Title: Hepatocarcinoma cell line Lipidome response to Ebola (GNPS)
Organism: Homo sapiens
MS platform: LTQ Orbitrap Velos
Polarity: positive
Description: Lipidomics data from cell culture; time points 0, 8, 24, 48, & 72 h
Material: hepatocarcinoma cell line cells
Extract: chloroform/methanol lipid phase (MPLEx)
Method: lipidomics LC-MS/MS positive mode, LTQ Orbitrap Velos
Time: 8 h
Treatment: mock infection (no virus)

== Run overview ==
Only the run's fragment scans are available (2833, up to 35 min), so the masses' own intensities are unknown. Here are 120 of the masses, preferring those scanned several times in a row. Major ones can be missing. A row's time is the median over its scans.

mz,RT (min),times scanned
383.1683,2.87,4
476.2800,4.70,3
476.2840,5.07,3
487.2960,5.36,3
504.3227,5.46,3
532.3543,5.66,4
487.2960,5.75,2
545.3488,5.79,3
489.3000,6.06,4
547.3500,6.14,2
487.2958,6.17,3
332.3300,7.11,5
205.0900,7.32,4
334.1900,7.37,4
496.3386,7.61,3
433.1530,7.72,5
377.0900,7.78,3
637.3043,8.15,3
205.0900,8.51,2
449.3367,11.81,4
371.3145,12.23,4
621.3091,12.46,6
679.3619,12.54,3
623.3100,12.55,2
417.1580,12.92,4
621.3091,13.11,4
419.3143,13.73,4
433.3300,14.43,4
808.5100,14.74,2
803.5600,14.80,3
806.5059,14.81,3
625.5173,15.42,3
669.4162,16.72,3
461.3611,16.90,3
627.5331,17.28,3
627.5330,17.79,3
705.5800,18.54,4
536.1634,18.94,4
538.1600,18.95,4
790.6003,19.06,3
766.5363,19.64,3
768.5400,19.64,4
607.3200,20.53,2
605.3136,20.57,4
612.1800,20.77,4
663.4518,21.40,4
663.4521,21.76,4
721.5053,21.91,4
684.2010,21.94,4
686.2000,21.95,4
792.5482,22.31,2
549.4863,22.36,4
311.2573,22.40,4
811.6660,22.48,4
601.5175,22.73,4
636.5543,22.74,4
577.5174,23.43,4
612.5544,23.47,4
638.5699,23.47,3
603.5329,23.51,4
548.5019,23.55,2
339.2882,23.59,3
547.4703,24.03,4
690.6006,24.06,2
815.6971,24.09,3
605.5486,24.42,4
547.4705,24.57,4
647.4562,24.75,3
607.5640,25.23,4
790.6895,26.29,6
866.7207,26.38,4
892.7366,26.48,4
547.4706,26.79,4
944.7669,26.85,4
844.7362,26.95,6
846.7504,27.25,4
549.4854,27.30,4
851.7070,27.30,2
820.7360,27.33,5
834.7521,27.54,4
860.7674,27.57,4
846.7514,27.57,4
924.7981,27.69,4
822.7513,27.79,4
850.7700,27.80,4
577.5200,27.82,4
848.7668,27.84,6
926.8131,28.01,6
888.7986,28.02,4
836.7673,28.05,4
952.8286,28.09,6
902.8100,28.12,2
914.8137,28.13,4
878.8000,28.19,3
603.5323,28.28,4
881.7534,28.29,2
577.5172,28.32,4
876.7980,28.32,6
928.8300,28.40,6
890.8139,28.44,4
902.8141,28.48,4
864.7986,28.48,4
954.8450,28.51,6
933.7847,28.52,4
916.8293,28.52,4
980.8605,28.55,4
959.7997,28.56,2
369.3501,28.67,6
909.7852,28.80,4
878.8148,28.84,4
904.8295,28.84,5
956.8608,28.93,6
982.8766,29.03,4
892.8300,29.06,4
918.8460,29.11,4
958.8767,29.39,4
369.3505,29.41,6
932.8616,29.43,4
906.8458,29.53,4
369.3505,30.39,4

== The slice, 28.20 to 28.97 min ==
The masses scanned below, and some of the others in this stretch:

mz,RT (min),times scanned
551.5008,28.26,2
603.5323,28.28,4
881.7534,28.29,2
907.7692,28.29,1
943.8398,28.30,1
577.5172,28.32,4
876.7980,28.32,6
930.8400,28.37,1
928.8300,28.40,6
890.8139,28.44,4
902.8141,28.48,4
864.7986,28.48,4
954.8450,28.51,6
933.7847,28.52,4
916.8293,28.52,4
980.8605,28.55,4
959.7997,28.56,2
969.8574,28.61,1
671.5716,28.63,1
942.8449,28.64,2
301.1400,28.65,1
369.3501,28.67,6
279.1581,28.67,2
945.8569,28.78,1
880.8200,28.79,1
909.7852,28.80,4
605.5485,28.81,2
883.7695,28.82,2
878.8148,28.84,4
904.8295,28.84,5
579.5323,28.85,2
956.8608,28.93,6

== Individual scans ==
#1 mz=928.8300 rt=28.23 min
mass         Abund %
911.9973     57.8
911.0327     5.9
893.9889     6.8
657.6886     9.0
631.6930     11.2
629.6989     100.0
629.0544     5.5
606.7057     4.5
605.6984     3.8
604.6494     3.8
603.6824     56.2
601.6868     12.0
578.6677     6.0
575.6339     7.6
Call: Tentative composition C59H110NO6+.

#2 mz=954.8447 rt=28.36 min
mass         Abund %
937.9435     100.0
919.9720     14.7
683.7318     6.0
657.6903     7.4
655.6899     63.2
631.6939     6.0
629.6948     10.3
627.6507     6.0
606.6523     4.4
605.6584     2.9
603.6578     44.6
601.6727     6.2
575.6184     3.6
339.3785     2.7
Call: The ion is C61H112NO6+. This scan alone may not settle the call.

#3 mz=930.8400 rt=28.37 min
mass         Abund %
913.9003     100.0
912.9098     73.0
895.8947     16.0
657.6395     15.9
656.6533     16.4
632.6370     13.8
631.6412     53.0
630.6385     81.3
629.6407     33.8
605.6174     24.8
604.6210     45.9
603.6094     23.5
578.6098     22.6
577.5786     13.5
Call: Tentative composition C59H110NO6+. The selected precursor is its M+2 isotope peak.

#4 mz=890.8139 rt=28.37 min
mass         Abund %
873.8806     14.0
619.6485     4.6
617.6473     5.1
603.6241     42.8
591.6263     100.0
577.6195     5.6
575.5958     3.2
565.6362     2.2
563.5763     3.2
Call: The ion is C56H108NO6+. This scan alone may not settle the call.

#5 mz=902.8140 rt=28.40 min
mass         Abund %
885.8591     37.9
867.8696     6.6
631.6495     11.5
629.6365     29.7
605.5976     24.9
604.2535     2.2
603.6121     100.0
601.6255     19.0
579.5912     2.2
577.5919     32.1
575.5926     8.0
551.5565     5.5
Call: The ion is C57H108NO6+.

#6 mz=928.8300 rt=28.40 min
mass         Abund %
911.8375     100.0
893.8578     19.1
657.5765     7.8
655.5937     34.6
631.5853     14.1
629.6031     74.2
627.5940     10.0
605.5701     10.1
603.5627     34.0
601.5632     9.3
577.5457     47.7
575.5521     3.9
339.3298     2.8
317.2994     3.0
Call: The ion is C59H110NO6+.

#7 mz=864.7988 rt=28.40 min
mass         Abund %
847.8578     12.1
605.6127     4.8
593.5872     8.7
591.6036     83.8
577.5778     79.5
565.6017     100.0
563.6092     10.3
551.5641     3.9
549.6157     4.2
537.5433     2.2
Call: Tentative composition C54H106NO6+. This scan alone may not settle the call.

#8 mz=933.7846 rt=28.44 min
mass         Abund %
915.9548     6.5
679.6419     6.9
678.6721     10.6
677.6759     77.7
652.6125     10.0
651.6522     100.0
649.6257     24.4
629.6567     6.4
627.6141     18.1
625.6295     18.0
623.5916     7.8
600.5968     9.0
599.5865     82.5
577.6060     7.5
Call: Tentative composition C59H106NaO6+. This scan alone may not settle the call.

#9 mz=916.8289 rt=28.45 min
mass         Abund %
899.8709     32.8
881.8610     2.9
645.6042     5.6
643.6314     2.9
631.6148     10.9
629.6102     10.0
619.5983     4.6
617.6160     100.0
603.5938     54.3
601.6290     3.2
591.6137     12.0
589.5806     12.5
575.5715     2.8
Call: Tentative composition C58H110NO6+. This scan alone may not settle the call.

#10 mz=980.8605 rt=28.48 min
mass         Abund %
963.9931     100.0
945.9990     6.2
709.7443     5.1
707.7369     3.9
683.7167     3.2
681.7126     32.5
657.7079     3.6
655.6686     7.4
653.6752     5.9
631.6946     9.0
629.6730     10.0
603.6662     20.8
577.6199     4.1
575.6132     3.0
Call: Tentative composition C63H114NO6+. Much of the strong signal is not assigned to this ion.

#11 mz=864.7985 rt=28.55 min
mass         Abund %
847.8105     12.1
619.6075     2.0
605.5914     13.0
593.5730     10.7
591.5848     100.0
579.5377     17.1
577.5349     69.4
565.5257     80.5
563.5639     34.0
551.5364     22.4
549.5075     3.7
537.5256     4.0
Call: Tentative composition C54H106NO6+. This scan alone may not settle the call.

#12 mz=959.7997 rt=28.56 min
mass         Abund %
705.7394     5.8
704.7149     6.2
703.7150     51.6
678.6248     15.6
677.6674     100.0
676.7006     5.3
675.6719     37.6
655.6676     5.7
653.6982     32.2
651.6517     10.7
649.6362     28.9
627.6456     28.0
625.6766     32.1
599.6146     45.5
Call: The ion is C61H108NaO6+. Another ion of the same compound would help confirm this.

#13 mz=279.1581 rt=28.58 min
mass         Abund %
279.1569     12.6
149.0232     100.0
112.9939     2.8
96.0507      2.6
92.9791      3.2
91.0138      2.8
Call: Likely formula C16H22O4 ([M+H]+, ion C16H23O4+). Confidence 0.77. Likely class: Benzene and substituted derivatives.
Peaks: 149.0232 C8H5O3+; 279.1569 C16H23O4+ (precursor)
Candidates for C16H22O4 [M+H]+, with the chance of each: 27% Diisobutyl phthalate, CC(C)COC(=O)c1ccccc1C(=O)OCC(C)C; 7% Dibutyl phthalate, CCCCOC(=O)c1ccccc1C(=O)OCCCC; 7% Octyl hydrogen phthalate, CCCCCCCCOC(=O)c1ccccc1C(=O)O; 59% none of these

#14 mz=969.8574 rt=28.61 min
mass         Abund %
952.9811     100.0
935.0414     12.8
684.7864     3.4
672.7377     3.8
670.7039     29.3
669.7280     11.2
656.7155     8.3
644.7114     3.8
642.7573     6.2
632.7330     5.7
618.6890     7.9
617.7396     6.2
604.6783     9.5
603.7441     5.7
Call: Tentative composition C61H113N2O6+. Another ion of the same compound would help confirm this. Much of the strong signal is not assigned to this ion.

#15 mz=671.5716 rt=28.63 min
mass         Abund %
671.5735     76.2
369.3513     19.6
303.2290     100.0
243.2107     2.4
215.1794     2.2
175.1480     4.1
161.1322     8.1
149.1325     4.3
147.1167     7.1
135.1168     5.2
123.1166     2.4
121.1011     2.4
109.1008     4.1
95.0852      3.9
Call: A weak lead: CE 18:2, C45H76O2, [M+Na]+. Confidence 0.58.
Peaks: 109.1008 C8H13+; 135.1168 C10H15+; 147.1167 C11H15+; 149.1325 C11H17+; 161.1322 C12H17+; 175.1480 C13H19+; 303.2290 C18H32NaO2+; 369.3513 C27H45+; 671.5735 C45H76NaO2+ (precursor)

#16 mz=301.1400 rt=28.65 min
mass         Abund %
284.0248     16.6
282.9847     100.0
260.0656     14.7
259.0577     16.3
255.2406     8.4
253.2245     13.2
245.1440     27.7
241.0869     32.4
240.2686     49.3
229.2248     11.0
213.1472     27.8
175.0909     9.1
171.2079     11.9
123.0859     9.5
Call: Tentative composition C16H22NaO4+.

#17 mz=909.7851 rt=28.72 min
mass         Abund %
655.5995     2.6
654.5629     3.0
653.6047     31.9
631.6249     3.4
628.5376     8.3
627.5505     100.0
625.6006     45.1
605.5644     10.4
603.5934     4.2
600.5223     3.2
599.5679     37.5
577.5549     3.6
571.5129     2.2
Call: The ion is C57H106NaO6+. This scan alone may not settle the call.

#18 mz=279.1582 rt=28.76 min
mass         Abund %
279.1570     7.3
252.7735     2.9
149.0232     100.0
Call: Likely formula C16H22O4 ([M+H]+, ion C16H23O4+). Confidence 0.89. Likely class: Benzene and substituted derivatives. This scan alone may not settle the call.
Peaks: 149.0232 C8H5O3+; 279.1570 C16H23O4+ (precursor)
Candidates for C16H22O4 [M+H]+, with the chance of each: 27% Dibutyl phthalate, CCCCOC(=O)c1ccccc1C(=O)OCCCC; 7% Diisobutyl phthalate, CC(C)COC(=O)c1ccccc1C(=O)OCC(C)C; 6% Octyl hydrogen phthalate, CCCCCCCCOC(=O)c1ccccc1C(=O)O; 3% 2-Methyl butyl propyl phthalate, CCCOC(=O)c1ccccc1C(=O)OCC(C)CC; 57% none of these

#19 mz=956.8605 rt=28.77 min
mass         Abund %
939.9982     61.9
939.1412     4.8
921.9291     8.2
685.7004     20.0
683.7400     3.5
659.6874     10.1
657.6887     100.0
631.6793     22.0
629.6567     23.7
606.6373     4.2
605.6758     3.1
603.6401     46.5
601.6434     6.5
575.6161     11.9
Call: Likely formula C61H110O6 ([M+NH4]+, ion C61H114NO6+).

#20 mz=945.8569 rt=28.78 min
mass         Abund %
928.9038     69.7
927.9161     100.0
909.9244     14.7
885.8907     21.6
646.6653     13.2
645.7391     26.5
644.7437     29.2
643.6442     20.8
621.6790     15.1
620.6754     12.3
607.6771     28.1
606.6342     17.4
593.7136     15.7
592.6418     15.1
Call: Tentative composition C59H113N2O6+. Another ion of the same compound would help confirm this.

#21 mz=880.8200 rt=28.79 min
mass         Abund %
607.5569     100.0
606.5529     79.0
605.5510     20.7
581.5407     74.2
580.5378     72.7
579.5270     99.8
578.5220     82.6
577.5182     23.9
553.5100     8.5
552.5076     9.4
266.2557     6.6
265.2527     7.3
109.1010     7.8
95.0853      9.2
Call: Tentative composition C55H108NO6+. The selected precursor is its M+2 isotope peak.

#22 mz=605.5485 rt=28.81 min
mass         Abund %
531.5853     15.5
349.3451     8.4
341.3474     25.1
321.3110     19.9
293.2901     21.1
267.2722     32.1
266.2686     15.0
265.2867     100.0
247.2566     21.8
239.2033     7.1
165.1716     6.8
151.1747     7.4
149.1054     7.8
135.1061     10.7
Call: Tentative composition C39H73O4+. This scan alone may not settle the call.

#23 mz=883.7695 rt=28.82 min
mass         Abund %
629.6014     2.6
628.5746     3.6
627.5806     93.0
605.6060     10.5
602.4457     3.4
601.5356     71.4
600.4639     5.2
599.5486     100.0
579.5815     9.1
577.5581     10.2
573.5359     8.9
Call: The ion is C55H104NaO6+. This scan alone may not settle the call.

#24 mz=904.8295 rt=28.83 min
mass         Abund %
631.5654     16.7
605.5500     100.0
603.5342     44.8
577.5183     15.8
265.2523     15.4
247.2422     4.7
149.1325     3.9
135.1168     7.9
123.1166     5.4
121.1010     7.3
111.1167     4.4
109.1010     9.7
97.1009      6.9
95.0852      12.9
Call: [M+NH4]+ of TG 54:2, C57H106O6 (rule-based lipid annotation). Sum composition; the individual chains are not resolved.
Peaks: 95.0852 C7H11+; 97.1009 C7H13+; 109.1010 C8H13+; 111.1167 C8H15+; 121.1010 C9H13+; 123.1166 C9H15+; 135.1168 C10H15+; 247.2422 C18H31+; 265.2523 C18H33O+; 577.5183 C37H69O4+; 603.5342 C39H71O4+; 605.5500 C39H73O4+; 631.5654 C41H75O4+

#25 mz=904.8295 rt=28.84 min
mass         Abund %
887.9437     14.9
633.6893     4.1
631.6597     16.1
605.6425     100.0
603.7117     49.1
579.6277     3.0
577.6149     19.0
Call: Tentative composition C57H110NO6+.

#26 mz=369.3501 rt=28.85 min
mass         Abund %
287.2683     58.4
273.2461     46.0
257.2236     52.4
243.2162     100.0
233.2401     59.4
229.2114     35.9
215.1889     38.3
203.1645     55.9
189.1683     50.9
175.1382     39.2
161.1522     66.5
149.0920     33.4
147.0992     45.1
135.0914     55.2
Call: Tentative composition C27H45+. This scan alone may not settle the call. Much of the strong signal is not assigned to this ion.

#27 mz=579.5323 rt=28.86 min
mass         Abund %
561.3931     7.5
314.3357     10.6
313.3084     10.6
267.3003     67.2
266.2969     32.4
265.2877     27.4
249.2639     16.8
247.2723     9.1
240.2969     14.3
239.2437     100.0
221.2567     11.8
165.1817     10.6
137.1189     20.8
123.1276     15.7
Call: The ion is C37H71O4+. This scan alone may not settle the call.

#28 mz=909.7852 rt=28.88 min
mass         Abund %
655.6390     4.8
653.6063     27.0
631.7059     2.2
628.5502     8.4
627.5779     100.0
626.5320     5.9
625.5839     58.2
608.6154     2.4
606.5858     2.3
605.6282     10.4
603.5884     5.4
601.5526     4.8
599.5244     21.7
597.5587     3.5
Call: Comes out with scan 24, and the two masses fit one molecule, C57H106O6, as [M+NH4]+ there and [M+Na]+ here. That would make the ion C57H106NaO6+.

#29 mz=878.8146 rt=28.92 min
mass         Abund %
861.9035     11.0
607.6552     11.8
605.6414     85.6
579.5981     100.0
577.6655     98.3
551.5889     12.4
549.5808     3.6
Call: The ion is C55H108NO6+. This scan alone may not settle the call.

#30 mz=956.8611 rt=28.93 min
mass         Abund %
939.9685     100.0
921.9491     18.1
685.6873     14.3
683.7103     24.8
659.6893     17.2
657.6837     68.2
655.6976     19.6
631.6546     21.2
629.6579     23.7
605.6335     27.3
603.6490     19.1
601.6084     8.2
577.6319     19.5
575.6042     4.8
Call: Tentative composition C61H114NO6+. This scan alone may not settle the call.

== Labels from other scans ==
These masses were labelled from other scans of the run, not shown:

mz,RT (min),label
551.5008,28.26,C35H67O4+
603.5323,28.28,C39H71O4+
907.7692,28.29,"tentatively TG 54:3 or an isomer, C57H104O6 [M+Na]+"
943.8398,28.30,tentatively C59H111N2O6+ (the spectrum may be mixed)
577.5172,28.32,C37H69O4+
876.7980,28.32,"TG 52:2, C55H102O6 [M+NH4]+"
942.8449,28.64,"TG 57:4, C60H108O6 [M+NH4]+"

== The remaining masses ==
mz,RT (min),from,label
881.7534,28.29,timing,probably [M+Na]+ of the molecule that gives 876.7980 (TG 52:2)
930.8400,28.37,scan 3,perhaps an isotope peak of C59H110NO6+
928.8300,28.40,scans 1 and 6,tentatively C59H110NO6+
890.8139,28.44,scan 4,probably C56H108NO6+
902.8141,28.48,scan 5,probably C57H108NO6+
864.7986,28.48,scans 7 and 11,tentatively C54H106NO6+
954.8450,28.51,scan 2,probably C61H112NO6+
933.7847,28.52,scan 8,tentatively C59H106NaO6+
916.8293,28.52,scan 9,tentatively C58H110NO6+
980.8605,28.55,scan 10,tentatively C63H114NO6+ (the spectrum may be mixed)
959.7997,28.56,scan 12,probably C61H108NaO6+
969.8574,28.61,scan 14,tentatively C61H113N2O6+ (the spectrum may be mixed)
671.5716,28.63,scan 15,"tentatively CE 18:2, C45H76O2 [M+Na]+"
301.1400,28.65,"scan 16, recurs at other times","tentatively C16H22NaO4+ (perhaps background, or a peak's tail)"
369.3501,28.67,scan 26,tentatively C27H45+ (the spectrum may be mixed)
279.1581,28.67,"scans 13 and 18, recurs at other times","probably C16H22O4 [M+H]+ (perhaps background, or a peak's tail)"
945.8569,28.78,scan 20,tentatively C59H113N2O6+
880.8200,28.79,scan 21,perhaps an isotope peak of C55H108NO6+
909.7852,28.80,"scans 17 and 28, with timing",probably [M+Na]+ of the molecule that gives 904.8295 (TG 54:2)
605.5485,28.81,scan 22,tentatively C39H73O4+
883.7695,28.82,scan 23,probably C55H104NaO6+
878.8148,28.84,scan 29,probably C55H108NO6+
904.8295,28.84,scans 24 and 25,"TG 54:2, C57H106O6 [M+NH4]+"
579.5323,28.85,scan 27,probably C37H71O4+
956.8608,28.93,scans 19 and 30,probably C61H110O6 [M+NH4]+

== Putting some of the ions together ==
- At 28.32 min, 2 masses probably come from one molecule, TG 52:2 (C55H102O6): 876.7980 [M+NH4]+ and 881.7534 [M+Na]+.
- At 28.84 min, 2 masses probably come from one molecule, TG 54:2 (C57H106O6): 904.8295 [M+NH4]+ and 909.7852 [M+Na]+.